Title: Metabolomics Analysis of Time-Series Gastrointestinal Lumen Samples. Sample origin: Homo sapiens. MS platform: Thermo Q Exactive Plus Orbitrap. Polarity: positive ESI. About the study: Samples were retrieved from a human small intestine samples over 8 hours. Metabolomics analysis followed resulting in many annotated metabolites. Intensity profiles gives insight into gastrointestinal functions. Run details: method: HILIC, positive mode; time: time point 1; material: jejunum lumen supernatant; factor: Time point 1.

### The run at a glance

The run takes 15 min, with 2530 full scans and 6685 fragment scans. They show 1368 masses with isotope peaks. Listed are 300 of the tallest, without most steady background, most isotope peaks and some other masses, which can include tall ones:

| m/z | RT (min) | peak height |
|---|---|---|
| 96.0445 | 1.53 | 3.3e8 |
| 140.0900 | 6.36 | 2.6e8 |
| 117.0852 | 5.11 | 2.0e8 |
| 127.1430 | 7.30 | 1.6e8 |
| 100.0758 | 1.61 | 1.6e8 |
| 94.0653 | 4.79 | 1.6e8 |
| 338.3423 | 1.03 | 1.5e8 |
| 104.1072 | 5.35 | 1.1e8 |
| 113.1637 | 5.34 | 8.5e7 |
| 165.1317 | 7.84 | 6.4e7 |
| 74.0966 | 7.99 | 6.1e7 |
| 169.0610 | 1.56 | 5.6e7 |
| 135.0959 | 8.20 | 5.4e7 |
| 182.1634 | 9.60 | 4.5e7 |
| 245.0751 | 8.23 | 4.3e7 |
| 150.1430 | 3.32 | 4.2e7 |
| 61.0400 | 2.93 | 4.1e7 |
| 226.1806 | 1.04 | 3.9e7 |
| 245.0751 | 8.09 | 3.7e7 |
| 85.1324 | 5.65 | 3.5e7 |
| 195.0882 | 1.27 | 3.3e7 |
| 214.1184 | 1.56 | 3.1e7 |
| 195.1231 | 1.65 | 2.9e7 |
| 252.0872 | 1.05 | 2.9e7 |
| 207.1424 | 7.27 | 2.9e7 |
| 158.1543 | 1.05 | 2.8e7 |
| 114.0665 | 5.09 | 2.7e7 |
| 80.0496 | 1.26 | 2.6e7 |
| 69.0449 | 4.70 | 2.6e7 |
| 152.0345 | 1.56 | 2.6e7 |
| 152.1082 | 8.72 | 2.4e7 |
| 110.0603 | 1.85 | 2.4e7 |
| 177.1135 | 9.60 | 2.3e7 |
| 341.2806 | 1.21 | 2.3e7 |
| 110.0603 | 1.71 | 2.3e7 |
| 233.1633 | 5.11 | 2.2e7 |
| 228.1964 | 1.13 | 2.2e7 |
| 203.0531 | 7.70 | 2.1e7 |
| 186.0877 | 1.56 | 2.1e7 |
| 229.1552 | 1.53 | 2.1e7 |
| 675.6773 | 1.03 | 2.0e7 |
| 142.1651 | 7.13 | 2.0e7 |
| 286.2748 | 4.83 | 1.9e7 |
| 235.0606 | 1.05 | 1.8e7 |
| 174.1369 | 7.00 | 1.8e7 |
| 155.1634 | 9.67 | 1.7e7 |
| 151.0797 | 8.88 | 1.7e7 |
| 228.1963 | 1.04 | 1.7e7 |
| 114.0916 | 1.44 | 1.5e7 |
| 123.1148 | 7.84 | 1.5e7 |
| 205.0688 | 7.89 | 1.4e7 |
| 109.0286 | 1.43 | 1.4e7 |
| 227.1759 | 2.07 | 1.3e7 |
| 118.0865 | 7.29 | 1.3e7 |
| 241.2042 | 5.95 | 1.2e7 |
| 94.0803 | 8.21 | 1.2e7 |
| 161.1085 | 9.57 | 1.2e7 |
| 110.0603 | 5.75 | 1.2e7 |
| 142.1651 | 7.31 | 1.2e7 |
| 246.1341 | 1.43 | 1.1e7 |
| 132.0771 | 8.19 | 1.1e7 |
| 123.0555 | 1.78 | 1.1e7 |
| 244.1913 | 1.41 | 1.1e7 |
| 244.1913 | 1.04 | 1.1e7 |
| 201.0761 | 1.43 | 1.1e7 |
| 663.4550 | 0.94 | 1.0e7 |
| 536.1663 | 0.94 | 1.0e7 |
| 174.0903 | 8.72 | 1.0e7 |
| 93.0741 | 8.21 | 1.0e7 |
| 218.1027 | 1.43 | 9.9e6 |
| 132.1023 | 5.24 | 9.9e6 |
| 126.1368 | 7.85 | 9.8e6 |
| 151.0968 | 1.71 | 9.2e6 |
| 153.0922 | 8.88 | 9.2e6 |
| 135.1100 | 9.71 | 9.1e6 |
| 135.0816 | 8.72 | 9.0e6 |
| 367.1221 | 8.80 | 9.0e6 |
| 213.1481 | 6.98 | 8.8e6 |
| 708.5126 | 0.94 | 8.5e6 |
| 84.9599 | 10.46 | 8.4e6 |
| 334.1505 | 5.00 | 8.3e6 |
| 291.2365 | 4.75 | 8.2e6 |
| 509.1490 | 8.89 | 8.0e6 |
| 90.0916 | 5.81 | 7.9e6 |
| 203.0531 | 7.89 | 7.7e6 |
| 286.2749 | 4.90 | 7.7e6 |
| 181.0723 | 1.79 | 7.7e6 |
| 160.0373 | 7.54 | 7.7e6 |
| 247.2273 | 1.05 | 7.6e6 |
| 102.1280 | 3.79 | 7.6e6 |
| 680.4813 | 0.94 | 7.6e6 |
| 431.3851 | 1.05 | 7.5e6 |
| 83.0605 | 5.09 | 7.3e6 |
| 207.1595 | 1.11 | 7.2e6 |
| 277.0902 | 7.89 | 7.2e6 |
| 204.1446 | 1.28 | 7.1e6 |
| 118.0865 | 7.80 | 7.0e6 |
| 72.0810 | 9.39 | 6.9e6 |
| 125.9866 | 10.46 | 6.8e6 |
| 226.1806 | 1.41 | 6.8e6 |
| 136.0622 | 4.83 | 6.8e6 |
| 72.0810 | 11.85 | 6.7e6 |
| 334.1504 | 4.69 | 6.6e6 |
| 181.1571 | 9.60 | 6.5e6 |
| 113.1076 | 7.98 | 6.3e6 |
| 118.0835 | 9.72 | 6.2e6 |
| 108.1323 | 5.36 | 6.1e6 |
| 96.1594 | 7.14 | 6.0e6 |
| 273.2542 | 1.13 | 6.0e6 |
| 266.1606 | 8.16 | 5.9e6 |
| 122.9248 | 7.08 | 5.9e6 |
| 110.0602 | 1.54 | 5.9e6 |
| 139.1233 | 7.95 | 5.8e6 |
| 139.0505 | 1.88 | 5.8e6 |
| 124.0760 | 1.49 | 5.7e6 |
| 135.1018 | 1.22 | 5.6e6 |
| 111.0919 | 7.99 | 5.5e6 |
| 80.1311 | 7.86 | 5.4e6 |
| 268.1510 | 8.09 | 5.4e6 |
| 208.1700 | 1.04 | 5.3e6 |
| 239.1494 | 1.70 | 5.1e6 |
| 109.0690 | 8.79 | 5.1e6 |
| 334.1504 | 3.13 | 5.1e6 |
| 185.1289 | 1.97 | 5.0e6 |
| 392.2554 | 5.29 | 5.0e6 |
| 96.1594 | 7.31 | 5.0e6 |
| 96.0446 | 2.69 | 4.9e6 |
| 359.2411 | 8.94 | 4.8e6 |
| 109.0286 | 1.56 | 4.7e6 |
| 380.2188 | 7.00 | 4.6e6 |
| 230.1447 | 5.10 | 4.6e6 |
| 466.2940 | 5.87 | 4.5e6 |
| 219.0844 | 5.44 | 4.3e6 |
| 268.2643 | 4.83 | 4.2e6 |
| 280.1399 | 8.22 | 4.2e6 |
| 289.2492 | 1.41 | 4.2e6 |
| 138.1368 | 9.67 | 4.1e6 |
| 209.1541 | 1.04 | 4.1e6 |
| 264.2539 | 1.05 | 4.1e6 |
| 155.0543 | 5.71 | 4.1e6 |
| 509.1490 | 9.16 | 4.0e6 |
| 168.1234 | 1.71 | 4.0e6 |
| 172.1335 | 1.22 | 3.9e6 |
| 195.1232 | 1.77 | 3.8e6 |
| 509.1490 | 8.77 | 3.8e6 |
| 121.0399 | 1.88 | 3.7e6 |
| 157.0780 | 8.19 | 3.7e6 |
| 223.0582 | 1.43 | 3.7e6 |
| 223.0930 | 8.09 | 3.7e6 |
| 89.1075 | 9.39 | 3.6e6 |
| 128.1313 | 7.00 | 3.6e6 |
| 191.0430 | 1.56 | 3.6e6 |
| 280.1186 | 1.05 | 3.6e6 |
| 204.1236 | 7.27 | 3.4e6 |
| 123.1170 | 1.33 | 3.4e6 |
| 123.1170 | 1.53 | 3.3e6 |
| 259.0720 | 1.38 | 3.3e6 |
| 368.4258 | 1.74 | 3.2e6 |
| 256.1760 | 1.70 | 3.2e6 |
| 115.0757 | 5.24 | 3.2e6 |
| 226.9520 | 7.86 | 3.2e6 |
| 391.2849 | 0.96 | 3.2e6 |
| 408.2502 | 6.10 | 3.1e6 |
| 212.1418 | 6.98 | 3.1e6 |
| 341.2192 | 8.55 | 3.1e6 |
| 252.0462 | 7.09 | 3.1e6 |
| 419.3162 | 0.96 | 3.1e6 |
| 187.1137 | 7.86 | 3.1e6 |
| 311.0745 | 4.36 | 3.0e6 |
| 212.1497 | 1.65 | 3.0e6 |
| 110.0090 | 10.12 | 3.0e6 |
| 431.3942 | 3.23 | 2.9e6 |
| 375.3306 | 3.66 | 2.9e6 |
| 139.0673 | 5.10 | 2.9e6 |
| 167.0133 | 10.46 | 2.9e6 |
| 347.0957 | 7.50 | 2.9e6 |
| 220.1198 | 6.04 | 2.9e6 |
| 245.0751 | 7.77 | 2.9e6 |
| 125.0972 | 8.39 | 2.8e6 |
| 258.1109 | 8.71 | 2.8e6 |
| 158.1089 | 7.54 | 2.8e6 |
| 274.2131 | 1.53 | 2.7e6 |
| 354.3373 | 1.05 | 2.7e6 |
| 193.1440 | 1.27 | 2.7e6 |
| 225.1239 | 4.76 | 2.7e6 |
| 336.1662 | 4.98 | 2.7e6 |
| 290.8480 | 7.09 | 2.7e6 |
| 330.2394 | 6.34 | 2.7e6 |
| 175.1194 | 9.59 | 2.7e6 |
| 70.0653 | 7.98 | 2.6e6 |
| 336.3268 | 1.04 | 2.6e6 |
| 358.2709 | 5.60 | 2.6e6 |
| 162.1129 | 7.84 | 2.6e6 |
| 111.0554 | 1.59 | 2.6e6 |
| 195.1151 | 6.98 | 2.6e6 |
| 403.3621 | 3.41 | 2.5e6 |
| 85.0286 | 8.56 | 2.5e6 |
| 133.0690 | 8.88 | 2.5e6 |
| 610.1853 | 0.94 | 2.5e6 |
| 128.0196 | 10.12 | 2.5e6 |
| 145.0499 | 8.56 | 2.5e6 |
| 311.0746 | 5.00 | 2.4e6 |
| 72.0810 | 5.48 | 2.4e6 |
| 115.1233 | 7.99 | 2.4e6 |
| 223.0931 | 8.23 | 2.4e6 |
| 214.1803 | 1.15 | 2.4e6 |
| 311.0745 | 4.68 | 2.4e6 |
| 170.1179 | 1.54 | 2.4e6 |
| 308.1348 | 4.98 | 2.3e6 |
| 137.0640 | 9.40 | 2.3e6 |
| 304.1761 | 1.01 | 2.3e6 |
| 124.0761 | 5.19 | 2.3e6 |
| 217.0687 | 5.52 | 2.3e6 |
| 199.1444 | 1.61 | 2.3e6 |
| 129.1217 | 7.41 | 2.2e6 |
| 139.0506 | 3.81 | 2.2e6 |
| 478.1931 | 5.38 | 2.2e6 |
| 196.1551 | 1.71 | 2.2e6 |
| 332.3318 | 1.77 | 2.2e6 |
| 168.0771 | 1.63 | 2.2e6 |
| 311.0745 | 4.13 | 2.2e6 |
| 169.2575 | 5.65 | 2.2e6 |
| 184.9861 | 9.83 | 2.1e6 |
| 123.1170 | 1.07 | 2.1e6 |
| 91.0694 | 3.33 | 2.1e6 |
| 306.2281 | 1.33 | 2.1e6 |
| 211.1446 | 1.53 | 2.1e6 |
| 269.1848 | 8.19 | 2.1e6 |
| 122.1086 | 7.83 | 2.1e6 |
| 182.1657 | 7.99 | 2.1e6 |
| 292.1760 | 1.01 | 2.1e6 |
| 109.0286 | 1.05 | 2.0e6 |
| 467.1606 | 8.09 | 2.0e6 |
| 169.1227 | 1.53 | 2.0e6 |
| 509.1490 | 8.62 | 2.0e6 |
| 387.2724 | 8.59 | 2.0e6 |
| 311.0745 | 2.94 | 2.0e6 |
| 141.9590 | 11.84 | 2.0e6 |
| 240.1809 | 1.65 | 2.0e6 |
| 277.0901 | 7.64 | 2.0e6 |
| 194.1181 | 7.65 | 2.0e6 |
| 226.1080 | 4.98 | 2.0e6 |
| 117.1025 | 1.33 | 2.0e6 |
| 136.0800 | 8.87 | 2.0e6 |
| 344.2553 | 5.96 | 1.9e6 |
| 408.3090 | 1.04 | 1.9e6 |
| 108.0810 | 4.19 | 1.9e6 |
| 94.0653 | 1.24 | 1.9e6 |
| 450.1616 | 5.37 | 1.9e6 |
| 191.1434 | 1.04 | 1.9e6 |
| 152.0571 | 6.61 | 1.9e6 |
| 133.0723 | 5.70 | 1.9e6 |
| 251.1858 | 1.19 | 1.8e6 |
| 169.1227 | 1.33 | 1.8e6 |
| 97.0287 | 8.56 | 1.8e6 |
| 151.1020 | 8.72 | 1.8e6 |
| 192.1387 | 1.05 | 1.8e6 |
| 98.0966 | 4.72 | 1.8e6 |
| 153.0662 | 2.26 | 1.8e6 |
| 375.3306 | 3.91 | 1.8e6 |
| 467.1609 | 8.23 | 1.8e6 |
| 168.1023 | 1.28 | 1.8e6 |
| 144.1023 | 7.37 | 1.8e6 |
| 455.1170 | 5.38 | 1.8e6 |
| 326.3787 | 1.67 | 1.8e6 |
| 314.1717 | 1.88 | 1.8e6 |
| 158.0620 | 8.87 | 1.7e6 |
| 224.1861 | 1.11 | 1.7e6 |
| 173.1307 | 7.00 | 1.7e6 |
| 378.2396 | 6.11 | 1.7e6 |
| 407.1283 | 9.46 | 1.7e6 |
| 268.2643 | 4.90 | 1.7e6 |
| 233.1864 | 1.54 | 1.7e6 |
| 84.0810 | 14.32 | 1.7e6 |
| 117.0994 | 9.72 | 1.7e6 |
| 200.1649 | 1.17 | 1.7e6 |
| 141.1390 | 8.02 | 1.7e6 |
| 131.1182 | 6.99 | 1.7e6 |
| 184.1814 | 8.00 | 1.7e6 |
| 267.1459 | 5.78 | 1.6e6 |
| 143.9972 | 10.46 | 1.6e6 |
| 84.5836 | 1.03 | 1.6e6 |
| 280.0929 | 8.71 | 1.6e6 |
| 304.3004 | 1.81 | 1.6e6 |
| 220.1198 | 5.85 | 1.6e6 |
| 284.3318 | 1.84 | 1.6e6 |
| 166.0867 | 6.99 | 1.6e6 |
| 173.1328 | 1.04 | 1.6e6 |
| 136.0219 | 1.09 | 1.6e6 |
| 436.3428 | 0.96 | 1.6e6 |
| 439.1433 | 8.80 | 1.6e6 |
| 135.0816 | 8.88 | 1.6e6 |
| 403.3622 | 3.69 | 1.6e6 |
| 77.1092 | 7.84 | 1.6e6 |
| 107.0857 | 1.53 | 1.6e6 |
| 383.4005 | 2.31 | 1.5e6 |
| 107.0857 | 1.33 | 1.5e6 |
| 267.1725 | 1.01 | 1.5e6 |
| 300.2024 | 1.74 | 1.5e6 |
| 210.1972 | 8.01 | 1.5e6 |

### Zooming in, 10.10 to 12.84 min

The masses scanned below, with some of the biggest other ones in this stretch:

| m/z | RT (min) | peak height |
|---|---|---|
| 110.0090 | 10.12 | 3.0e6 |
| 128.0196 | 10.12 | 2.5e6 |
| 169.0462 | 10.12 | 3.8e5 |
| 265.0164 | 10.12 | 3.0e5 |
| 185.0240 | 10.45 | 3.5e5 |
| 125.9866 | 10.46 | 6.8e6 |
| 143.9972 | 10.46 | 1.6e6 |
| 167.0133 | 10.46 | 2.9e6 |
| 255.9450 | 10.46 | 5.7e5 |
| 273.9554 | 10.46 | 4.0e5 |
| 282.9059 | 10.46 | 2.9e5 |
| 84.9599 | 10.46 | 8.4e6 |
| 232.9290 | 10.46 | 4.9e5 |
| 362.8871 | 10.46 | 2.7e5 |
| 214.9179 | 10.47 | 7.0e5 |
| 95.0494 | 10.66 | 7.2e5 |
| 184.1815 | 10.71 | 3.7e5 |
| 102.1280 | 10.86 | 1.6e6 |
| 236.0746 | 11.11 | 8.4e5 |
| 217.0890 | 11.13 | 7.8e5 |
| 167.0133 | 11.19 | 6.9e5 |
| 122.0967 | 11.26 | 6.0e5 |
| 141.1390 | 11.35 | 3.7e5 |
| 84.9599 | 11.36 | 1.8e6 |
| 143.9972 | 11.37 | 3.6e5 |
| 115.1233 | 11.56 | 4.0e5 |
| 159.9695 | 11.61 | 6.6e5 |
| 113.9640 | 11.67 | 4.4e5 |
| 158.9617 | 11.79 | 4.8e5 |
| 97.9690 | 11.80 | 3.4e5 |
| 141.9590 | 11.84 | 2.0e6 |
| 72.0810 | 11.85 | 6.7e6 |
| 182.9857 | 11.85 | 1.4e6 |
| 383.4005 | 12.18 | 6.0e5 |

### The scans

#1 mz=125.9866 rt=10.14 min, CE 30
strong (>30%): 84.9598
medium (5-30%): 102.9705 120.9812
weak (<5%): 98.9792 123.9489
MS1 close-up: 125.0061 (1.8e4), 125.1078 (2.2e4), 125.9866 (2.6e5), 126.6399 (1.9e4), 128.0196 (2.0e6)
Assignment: Probably not a sample metabolite as such: calcium adduct ion, CaC3H4NO2+.

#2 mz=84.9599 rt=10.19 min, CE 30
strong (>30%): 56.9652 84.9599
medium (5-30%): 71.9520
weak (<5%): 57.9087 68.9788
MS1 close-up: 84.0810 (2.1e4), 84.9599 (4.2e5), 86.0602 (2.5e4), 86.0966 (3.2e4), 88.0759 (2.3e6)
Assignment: Likely inorganic or metal-containing ion. This scan alone may not settle the call.

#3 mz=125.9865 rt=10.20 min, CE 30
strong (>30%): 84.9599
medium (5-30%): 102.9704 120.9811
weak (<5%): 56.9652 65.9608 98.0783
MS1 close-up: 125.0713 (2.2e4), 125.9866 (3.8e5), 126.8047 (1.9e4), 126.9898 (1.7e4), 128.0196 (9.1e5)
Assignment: Probably not a sample metabolite as such: calcium adduct ion, CaC3H4NO2+.

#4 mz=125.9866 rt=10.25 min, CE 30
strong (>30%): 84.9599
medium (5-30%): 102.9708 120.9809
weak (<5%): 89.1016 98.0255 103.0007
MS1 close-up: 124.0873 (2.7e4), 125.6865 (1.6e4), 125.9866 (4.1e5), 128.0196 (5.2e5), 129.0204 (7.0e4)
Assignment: Probably not a sample metabolite as such: calcium adduct ion, CaC3H4NO2+.

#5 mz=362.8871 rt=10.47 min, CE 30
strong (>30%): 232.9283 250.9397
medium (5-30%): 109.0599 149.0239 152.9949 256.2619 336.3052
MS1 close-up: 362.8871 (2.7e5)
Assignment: Likely inorganic or metal-containing ion. This scan alone may not settle the call.

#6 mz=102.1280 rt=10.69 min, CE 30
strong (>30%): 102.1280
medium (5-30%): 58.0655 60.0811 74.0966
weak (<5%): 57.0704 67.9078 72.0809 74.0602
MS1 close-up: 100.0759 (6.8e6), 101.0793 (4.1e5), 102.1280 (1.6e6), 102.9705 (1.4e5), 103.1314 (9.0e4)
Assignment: The ion is C6H16N+. Likely class: Organonitrogen compounds.
Peak assignments:
- 57.0704 = C4H9+
- 58.0655 = C3H8N+
- 60.0811 = C3H10N+
- 72.0809 = C4H10N+
- 74.0966 = C4H12N+
- 102.1280 = precursor

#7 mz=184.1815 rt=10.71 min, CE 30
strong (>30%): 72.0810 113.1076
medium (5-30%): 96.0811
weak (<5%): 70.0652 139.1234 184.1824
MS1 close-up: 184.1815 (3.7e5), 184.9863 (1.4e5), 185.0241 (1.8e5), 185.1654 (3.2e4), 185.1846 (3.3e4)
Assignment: The ion is C10H22N3+.
Peak assignments:
- 72.0810 = C4H10N+
- 96.0811 = C6H10N+
- 113.1076 = C6H13N2+
- 184.1824 = precursor

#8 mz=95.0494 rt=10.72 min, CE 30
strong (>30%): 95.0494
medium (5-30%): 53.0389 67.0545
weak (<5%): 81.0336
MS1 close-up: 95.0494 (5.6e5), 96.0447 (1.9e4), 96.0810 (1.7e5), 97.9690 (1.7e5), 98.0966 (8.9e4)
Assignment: The ion is C6H7O+.
Possible structures (probability):
- 2-(2-methylidenecyclopropylidene)acetaldehyde, C=C1CC1=CC=O as [M+H]+ 0.14
- 2-methyltricyclo[1.1.0.02,4]butane-1-carbaldehyde, CC12C3C1C32C=O as [M+H]+ 0.05
- 2-(furan-3-yl)ethanol, OCCc1ccoc1 as [M+H-H2O]+ 0.04
- 5-Methylfurfuryl alcohol, Cc1ccc(CO)o1 as [M+H-H2O]+ 0.04
- not listed 0.73
Peak assignments:
- 53.0389 = C4H5+
- 67.0545 = C5H7+
- 81.0336 = C5H5O+
- 95.0494 = precursor

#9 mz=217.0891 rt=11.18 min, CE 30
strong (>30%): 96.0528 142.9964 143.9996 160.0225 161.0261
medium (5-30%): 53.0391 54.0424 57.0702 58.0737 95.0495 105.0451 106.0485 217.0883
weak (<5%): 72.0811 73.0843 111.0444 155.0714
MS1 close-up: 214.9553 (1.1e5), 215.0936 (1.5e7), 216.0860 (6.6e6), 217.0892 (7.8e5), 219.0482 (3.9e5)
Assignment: Probably not a sample metabolite as such: magnesium adduct ion, MgC4H16N3O4Na+.

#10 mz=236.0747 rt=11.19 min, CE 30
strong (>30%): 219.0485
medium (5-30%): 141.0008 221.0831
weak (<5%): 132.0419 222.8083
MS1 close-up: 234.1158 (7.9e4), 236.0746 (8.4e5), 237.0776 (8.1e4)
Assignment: Tentative composition C12H14NO2S+.
Peak assignments:
- 141.0008 = C6H5O2S+
- 219.0485 = C12H11O2S+

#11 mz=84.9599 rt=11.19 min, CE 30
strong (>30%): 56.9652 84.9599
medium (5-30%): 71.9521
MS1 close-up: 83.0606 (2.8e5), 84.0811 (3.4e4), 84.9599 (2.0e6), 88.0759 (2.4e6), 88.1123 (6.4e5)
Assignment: Likely inorganic or metal-containing ion.

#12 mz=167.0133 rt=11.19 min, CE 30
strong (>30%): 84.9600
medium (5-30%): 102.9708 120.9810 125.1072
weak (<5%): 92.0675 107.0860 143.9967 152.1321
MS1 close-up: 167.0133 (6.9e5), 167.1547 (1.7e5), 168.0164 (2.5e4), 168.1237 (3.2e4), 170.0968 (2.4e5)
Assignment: Likely inorganic or metal-containing ion.

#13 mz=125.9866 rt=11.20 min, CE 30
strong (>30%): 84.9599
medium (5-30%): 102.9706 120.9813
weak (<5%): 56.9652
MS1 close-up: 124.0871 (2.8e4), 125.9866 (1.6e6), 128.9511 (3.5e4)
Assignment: Probably not a sample metabolite as such: calcium adduct ion, CaC3H4NO2+.

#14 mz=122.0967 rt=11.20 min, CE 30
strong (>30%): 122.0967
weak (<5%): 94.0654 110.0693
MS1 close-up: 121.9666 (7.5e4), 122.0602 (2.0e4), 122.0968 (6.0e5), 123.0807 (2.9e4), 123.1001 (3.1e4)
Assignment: The ion is C8H12N+. This scan alone may not settle the call.
Possible structures for C8H11N [M+H]+ (probability):
- N-ethylaniline, CCNc1ccccc1 0.09
- 2-Ethylaniline, CCc1ccccc1N 0.07
- C=C1C=CN2CCCC12 (in silico) 0.03
- not listed 0.81
Peak assignments:
- 94.0654 = C6H8N+
- 122.0967 = precursor

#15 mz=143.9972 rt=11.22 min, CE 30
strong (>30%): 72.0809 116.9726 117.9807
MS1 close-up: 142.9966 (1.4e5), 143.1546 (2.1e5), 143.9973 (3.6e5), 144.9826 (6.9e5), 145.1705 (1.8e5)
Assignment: Likely inorganic or metal-containing ion. This scan alone may not settle the call.

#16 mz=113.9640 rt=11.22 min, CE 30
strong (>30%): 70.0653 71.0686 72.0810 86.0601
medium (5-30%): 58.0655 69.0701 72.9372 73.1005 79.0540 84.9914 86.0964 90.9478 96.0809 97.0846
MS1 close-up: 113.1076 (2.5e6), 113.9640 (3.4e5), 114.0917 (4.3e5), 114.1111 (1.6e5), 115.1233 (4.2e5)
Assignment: Not annotated. The spectrum may be mixed.

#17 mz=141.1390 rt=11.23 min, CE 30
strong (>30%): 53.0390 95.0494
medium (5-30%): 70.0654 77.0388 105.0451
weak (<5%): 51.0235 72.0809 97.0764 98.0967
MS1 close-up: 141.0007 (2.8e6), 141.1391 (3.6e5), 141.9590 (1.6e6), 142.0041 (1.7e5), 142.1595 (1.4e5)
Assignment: Ion C8H17N2+, likely [M+H]+ of C8H16N2; structure open. Much of the strong signal is not assigned to this ion. The spectrum may be mixed.

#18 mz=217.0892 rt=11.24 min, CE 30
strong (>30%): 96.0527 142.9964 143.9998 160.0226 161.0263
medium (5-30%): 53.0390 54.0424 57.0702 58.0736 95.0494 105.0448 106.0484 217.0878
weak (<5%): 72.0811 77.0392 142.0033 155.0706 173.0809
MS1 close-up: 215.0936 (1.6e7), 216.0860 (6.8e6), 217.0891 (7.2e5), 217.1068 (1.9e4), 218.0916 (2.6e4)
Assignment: Probably not a sample metabolite as such: magnesium adduct ion, MgC4H16N3O4Na+.

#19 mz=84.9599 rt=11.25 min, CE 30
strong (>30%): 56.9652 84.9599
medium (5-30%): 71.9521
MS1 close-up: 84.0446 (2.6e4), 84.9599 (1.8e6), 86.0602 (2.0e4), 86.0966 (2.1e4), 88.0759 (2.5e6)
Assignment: Likely inorganic or metal-containing ion. This scan alone may not settle the call.

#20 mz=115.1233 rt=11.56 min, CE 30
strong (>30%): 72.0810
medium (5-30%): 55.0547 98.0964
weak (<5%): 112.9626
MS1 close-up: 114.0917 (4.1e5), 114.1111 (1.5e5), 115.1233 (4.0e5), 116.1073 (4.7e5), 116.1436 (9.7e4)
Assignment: Ion C6H15N2+, likely [M+H]+ of C6H14N2; structure open.
Peak assignments:
- 55.0547 = C4H7+
- 72.0810 = C4H10N+
- 98.0964 = C6H12N+

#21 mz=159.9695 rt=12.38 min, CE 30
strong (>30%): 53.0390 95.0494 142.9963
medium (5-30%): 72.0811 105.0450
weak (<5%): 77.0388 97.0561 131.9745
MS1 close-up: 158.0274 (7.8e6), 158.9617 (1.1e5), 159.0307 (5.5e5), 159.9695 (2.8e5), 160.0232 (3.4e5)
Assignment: Unknown. The spectrum may be mixed.

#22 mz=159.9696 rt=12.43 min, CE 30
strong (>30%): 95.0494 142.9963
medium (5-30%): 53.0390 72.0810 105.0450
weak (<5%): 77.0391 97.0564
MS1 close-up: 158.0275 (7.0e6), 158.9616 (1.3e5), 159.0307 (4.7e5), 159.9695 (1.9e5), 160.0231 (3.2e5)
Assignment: No annotation. The spectrum may be mixed.

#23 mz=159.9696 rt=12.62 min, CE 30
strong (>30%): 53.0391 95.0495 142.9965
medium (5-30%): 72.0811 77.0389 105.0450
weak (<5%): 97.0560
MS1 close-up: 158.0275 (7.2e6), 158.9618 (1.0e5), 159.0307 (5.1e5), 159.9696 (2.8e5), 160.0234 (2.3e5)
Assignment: No confident match or formula.

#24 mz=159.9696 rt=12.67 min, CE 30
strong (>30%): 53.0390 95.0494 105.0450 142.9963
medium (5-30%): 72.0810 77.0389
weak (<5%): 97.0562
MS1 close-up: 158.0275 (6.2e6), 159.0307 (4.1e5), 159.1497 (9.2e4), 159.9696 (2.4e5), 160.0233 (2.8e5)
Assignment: Unknown. The spectrum may be mixed.

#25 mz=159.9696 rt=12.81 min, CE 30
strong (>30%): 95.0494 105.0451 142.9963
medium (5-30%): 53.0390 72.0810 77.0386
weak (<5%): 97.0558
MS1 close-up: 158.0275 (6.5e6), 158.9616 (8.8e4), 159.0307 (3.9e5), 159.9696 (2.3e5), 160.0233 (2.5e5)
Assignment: No annotation. The spectrum may be mixed.

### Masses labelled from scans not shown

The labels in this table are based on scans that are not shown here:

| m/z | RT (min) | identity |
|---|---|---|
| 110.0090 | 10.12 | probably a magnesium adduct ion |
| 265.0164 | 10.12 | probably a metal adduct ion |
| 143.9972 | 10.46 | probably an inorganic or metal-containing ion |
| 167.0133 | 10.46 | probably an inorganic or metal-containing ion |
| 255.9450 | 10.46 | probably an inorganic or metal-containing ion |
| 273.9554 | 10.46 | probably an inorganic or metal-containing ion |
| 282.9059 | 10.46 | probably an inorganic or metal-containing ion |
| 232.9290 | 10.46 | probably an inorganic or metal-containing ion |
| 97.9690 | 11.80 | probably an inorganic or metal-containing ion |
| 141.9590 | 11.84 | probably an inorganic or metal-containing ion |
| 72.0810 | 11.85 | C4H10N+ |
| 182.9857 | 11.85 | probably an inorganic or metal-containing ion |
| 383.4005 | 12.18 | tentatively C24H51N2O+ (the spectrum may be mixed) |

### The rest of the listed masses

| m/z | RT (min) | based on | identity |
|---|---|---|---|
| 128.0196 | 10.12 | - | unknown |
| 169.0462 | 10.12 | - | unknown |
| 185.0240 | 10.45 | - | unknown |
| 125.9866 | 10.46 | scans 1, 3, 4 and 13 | probably a calcium adduct ion |
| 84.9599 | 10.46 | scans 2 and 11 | probably an inorganic or metal-containing ion |
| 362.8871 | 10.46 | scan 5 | probably an inorganic or metal-containing ion |
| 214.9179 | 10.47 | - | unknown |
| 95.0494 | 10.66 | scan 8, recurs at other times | C6H7O+ (perhaps background, or a peak's tail) |
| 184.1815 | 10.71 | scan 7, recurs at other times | C10H22N3+ (perhaps background, or a peak's tail) |
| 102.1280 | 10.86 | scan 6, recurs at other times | C6H16N+ (perhaps background, or a peak's tail) |
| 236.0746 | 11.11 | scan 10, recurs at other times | tentatively C12H14NO2S+ (perhaps background, or a peak's tail) |
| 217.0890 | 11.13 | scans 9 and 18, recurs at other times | probably a magnesium adduct ion (perhaps background, or a peak's tail) |
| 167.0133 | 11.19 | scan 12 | probably an inorganic or metal-containing ion |
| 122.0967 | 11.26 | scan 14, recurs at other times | probably C8H12N+ (perhaps background, or a peak's tail) |
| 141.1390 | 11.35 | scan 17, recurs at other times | probably C8H16N2 [M+H]+ (the spectrum may be mixed) (perhaps background, or a peak's tail) |
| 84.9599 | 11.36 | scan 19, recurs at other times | probably an inorganic or metal-containing ion (perhaps background, or a peak's tail) |
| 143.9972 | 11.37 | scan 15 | probably an inorganic or metal-containing ion |
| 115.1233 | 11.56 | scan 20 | probably C6H14N2 [M+H]+ |
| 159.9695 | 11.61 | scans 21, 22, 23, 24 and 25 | unknown |
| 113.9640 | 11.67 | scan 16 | unknown |
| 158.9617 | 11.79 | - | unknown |